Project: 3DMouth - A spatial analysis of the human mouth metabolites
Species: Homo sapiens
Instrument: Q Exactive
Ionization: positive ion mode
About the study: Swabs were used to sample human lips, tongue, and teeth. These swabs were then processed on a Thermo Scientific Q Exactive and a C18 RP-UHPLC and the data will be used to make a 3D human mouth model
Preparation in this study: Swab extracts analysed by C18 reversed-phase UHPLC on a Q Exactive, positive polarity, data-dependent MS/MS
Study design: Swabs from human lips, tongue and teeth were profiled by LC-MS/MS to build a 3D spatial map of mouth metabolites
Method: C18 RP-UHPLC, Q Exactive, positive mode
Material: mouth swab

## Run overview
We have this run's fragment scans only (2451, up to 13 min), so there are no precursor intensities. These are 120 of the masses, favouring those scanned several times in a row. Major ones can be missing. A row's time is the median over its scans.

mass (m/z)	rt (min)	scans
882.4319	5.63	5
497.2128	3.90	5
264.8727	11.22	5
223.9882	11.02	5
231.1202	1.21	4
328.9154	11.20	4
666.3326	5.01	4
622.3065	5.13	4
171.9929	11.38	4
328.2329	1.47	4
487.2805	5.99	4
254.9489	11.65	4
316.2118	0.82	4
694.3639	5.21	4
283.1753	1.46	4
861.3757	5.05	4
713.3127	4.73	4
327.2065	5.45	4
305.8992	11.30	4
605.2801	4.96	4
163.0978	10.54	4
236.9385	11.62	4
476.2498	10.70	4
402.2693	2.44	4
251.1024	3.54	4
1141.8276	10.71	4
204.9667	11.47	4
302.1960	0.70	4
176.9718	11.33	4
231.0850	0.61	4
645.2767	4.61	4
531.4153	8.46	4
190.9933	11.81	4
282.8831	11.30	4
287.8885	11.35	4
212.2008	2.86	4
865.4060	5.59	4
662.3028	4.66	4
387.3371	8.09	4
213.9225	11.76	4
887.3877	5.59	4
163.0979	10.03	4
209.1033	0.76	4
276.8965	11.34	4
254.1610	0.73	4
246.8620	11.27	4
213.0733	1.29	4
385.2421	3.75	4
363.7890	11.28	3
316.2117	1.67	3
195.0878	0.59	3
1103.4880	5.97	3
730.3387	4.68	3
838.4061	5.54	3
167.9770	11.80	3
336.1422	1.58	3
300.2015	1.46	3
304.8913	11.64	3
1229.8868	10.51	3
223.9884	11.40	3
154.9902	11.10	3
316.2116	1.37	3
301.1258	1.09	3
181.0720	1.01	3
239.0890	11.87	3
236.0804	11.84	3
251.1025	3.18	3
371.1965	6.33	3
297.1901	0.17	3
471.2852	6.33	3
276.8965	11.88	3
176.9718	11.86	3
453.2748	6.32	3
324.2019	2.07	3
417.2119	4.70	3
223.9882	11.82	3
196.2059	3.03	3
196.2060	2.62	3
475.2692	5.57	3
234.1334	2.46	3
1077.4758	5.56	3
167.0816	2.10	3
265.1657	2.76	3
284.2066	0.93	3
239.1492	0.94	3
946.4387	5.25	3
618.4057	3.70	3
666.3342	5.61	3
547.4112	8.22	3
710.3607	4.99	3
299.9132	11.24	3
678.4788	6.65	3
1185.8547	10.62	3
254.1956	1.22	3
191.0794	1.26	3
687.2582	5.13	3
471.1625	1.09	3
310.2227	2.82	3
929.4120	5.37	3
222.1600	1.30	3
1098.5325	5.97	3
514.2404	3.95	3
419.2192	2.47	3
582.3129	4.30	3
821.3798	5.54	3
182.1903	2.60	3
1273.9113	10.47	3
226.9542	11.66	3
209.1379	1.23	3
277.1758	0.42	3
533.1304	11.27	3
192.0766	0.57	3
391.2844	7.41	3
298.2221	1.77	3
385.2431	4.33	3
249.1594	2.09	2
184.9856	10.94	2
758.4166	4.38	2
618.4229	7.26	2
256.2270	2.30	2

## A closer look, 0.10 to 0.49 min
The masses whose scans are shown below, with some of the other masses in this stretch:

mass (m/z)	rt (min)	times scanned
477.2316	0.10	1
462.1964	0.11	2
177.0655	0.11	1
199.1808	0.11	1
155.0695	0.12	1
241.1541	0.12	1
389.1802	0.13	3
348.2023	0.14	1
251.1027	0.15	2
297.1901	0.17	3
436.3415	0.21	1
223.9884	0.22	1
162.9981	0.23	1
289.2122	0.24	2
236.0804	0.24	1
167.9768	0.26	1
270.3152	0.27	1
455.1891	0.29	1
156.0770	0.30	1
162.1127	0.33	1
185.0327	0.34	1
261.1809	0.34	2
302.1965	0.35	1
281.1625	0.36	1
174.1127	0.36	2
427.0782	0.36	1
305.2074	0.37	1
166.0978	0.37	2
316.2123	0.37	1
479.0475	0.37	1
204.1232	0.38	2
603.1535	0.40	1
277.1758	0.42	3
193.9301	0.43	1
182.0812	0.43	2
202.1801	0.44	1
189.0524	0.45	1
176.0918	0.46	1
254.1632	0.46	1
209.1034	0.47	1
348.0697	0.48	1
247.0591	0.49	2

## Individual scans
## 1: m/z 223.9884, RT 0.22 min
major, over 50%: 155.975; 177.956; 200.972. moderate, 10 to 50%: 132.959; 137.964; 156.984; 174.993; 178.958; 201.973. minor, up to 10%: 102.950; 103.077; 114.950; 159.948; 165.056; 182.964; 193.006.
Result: Reads as inorganic or metal-containing ion. Confidence 0.80.

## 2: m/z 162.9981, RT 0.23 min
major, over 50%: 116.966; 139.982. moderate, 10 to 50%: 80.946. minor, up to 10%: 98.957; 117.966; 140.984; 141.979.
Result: Reads as inorganic or metal-containing ion. Confidence 0.80.

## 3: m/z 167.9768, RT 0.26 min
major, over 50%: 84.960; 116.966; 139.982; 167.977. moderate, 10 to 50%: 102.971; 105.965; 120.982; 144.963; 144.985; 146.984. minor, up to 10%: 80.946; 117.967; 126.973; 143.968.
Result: Reads as inorganic or metal-containing ion. Confidence 0.80.

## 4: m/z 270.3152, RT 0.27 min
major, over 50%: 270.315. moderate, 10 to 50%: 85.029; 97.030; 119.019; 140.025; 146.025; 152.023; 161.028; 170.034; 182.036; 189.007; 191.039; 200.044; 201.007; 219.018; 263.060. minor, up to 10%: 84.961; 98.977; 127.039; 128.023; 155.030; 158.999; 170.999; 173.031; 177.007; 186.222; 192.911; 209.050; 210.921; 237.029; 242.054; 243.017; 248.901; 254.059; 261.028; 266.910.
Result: Tentative composition C18H40N+. This scan alone may not settle the call. Much of the strong signal is not assigned to this ion.

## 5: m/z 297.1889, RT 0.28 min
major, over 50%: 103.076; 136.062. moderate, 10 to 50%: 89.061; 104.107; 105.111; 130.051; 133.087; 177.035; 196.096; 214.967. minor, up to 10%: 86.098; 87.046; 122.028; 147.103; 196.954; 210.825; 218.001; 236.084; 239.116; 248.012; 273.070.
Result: Tentative composition C13H29O7+. This scan alone may not settle the call. Much of the strong signal is not assigned to this ion.

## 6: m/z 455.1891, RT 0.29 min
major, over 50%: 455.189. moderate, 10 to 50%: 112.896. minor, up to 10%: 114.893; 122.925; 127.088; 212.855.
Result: Ion formula C20H32NaO10+; adduct and structure open. Another ion of the same compound would help confirm this.

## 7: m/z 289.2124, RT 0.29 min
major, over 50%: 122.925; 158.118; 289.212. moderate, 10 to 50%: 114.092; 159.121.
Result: C14H29N2O4+; most likely C14H28N2O4 as [M+H]+. No structure assigned. Confidence 0.84.
Fragment ions:
289.212 = precursor
158.118 = C8H16NO2+
114.092 = C6H12NO+

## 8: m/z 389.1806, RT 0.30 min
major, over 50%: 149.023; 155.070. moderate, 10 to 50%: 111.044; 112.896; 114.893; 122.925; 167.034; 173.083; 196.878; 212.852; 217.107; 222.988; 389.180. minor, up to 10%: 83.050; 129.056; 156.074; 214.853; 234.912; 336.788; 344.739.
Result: Tentatively 1,4,7,14,17-pentaoxacyclotricosane-8,13,18,23-tetrone, O=C1CCCCC(=O)OCCOC(=O)CCCCC(=O)OCCOCCO1 or a related isomer (C18H28O9, [M+H]+). Confidence 0.51.
Fragment ions:
389.180 = precursor
217.107 = C10H17O5+
167.034 = C8H7O4+
149.023 = C8H5O3+
129.056 = C6H9O3+
111.044 = C6H7O2+
83.050 = C5H7O+
Ranked candidates:
1,4,7,14,17-pentaoxacyclotricosane-8,13,18,23-tetrone, O=C1CCCCC(=O)OCCOC(=O)CCCCC(=O)OCCOCCO1 as [M+H]+: 0.27
O=C(O)CCCCC(=O)OCCOCCOCCOC(=O)CCCCC(=O)O as [M+H-H2O]+: 0.05
something else: 0.68

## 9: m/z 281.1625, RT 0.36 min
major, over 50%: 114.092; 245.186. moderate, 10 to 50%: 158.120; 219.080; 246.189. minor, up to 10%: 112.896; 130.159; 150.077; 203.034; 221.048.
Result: Neutral losses: HCl to 245.186. Low-mass fragments fit 158.120 C8H16NO2+, 130.159 C8H20N+. Formula: undetermined. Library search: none.

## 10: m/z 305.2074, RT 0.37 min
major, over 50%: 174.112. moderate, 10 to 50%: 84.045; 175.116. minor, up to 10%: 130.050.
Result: Tentative composition C14H29N2O5+. Confidence 0.55.
Fragment ions:
174.112 = C8H16NO3+
130.050 = C5H8NO3+
84.045 = C4H6NO+

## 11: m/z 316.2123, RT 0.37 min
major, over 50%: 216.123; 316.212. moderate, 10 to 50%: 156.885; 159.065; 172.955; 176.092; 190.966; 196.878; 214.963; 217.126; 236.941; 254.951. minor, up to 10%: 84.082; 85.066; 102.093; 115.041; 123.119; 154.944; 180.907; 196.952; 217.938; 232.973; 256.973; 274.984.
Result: C16H30NO5+; most likely C16H29NO5 as [M+H]+. No structure assigned.

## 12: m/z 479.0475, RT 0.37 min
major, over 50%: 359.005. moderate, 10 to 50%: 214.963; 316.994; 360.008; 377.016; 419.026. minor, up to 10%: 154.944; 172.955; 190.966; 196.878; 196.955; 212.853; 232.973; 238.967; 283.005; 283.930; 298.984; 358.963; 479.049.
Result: Neutral losses: C2H4O2 to 419.026, C6H10O5 to 316.994. Formula: undetermined. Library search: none.

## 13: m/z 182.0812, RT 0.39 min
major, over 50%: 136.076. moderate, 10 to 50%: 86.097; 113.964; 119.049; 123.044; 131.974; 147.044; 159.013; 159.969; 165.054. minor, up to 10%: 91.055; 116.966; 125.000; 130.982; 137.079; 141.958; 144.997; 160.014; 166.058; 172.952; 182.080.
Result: Tentatively Tyrosine, NC(Cc1ccc(O)cc1)C(=O)O (C9H11NO3, [M+H]+). Confidence 0.60.
Fragment ions:
182.080 = precursor
165.054 = C9H9O3+ loss of NH3
147.044 = C9H7O2+ loss of H2O + NH3
136.076 = C8H10NO+ loss of CH2O2
123.044 = C7H7O2+ loss of C2H5NO
119.049 = C8H7O+ loss of CH5NO2
91.055 = C7H7+ loss of C2H5NO3
Ranked candidates for C9H11NO3 [M+H]+:
Tyrosine, NC(Cc1ccc(O)cc1)C(=O)O: 0.60
something else: 0.40

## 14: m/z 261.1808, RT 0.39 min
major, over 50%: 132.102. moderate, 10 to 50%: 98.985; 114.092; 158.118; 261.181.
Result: Tentative composition C12H25N2O4+. Confidence 0.85.
Fragment ions:
261.181 = precursor
158.118 = C8H16NO2+
132.102 = C6H14NO2+
114.092 = C6H12NO+

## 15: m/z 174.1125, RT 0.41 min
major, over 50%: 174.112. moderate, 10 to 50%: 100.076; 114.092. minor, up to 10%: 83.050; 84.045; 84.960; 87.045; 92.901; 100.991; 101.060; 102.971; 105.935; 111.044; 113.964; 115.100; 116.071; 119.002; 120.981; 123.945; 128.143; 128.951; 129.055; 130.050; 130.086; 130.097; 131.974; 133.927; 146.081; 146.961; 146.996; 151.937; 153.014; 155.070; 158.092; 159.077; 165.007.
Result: C8H16NO3+; most likely C8H15NO3 as [M+H]+. No structure assigned. Confidence 0.88.
Fragment ions:
174.112 = precursor
146.081 = C6H12NO3+ loss of C2H4
130.086 = C6H12NO2+ loss of C2H4O
130.050 = C5H8NO3+ loss of C3H8
129.055 = C6H9O3+ loss of C2H7N
116.071 = C5H10NO2+ loss of C3H6O
114.092 = C6H12NO+ loss of C2H4O2
111.044 = C6H7O2+
101.060 = C5H9O2+ loss of C3H7NO
100.076 = C5H10NO+ loss of C3H6O2
87.045 = C4H7O2+ loss of C4H9NO
84.045 = C4H6NO+ loss of C4H10O2
83.050 = C5H7O+ loss of C3H9NO2

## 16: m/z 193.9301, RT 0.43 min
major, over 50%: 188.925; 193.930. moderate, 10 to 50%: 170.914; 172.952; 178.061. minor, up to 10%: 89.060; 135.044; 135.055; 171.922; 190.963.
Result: Likely iron adduct ion: FeC3H5NO3Cl+. Confidence 0.96.

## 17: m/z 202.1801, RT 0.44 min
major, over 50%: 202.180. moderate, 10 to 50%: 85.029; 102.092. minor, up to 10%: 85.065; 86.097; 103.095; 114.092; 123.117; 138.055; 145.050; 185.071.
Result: Tentatively 4-Hydroxy-1-(2-hydroxyethyl)-2,2,6,6-tetramethylpiperidine, CC1(C)CC(O)CC(C)(C)N1CCO (C11H23NO2, [M+H]+). Confidence 0.68.
Fragment ions:
202.180 = precursor
123.117 = C9H15+
114.092 = C6H12NO+ loss of C5H12O
102.092 = C5H12NO+
86.097 = C5H12N+
85.065 = C5H9O+
85.029 = C4H5O2+
Ranked candidates for C11H23NO2 [M+H]+:
4-Hydroxy-1-(2-hydroxyethyl)-2,2,6,6-tetramethylpiperidine, CC1(C)CC(O)CC(C)(C)N1CCO: 0.68
something else: 0.32

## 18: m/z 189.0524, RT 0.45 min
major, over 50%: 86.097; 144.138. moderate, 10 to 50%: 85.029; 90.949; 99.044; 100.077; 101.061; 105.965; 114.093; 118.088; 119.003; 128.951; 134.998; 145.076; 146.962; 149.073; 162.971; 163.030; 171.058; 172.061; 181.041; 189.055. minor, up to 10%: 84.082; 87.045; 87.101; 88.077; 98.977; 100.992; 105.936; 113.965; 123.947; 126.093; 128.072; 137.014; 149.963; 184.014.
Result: Low-mass fragments fit 87.045 C4H7O2+. Formula: undetermined. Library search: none.

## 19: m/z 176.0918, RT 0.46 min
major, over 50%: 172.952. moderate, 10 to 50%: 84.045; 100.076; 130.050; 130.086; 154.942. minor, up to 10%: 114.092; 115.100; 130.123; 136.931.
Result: Ion formula C7H14NO4+; adduct and structure open. Much of the strong signal is not assigned to this ion.

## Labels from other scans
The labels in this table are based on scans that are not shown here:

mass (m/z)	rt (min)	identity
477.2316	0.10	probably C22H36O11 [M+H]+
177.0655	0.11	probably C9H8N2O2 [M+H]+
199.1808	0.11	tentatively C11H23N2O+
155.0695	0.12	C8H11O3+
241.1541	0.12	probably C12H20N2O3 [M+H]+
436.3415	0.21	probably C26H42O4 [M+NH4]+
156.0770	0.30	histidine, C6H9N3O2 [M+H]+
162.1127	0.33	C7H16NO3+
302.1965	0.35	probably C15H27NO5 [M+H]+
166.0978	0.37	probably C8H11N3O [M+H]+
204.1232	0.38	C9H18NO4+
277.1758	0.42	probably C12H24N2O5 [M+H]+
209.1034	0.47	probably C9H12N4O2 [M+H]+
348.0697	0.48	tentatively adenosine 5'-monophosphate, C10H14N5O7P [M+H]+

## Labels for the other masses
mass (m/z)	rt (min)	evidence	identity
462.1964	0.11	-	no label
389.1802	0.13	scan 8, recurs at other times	tentatively 1,4,7,14,17-pentaoxacyclotricosane-8,13,18,23-tetrone or an isomer, C18H28O9 [M+H]+, usually a lab contaminant (perhaps background, or a peak's tail)
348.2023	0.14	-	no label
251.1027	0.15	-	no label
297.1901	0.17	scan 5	tentatively C13H29O7+ (the spectrum may be mixed)
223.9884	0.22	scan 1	probably an inorganic or metal-containing ion
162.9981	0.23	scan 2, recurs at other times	probably an inorganic or metal-containing ion (perhaps background, or a peak's tail)
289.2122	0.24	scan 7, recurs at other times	probably C14H28N2O4 [M+H]+ (perhaps background, or a peak's tail)
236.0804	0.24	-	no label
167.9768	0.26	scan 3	probably an inorganic or metal-containing ion
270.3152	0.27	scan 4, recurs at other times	tentatively C18H40N+ (the spectrum may be mixed) (perhaps background, or a peak's tail)
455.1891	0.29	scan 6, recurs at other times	probably C20H32NaO10+ (perhaps background, or a peak's tail)
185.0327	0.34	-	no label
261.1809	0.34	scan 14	tentatively C12H25N2O4+
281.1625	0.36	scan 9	no label
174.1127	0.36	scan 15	probably C8H15NO3 [M+H]+
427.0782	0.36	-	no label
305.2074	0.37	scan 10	tentatively C14H29N2O5+
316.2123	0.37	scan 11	probably C16H29NO5 [M+H]+
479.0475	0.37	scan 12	no label
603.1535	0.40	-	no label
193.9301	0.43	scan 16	probably an iron adduct ion
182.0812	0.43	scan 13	tentatively Tyrosine, C9H11NO3 [M+H]+
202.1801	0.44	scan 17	tentatively 4-Hydroxy-1-(2-hydroxyethyl)-2,2,6,6-tetramethylpiperidine, C11H23NO2 [M+H]+, usually a lab contaminant
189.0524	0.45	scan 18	no label
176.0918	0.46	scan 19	probably C7H14NO4+ (the spectrum may be mixed)
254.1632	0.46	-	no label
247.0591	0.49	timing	probably [M+K]+ of the molecule that gives 209.1034 (C9H12N4O2)

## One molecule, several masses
- At 0.47 min, 2 masses probably come from one molecule, C9H12N4O2: 209.1034 [M+H]+ and 247.0591 [M+K]+.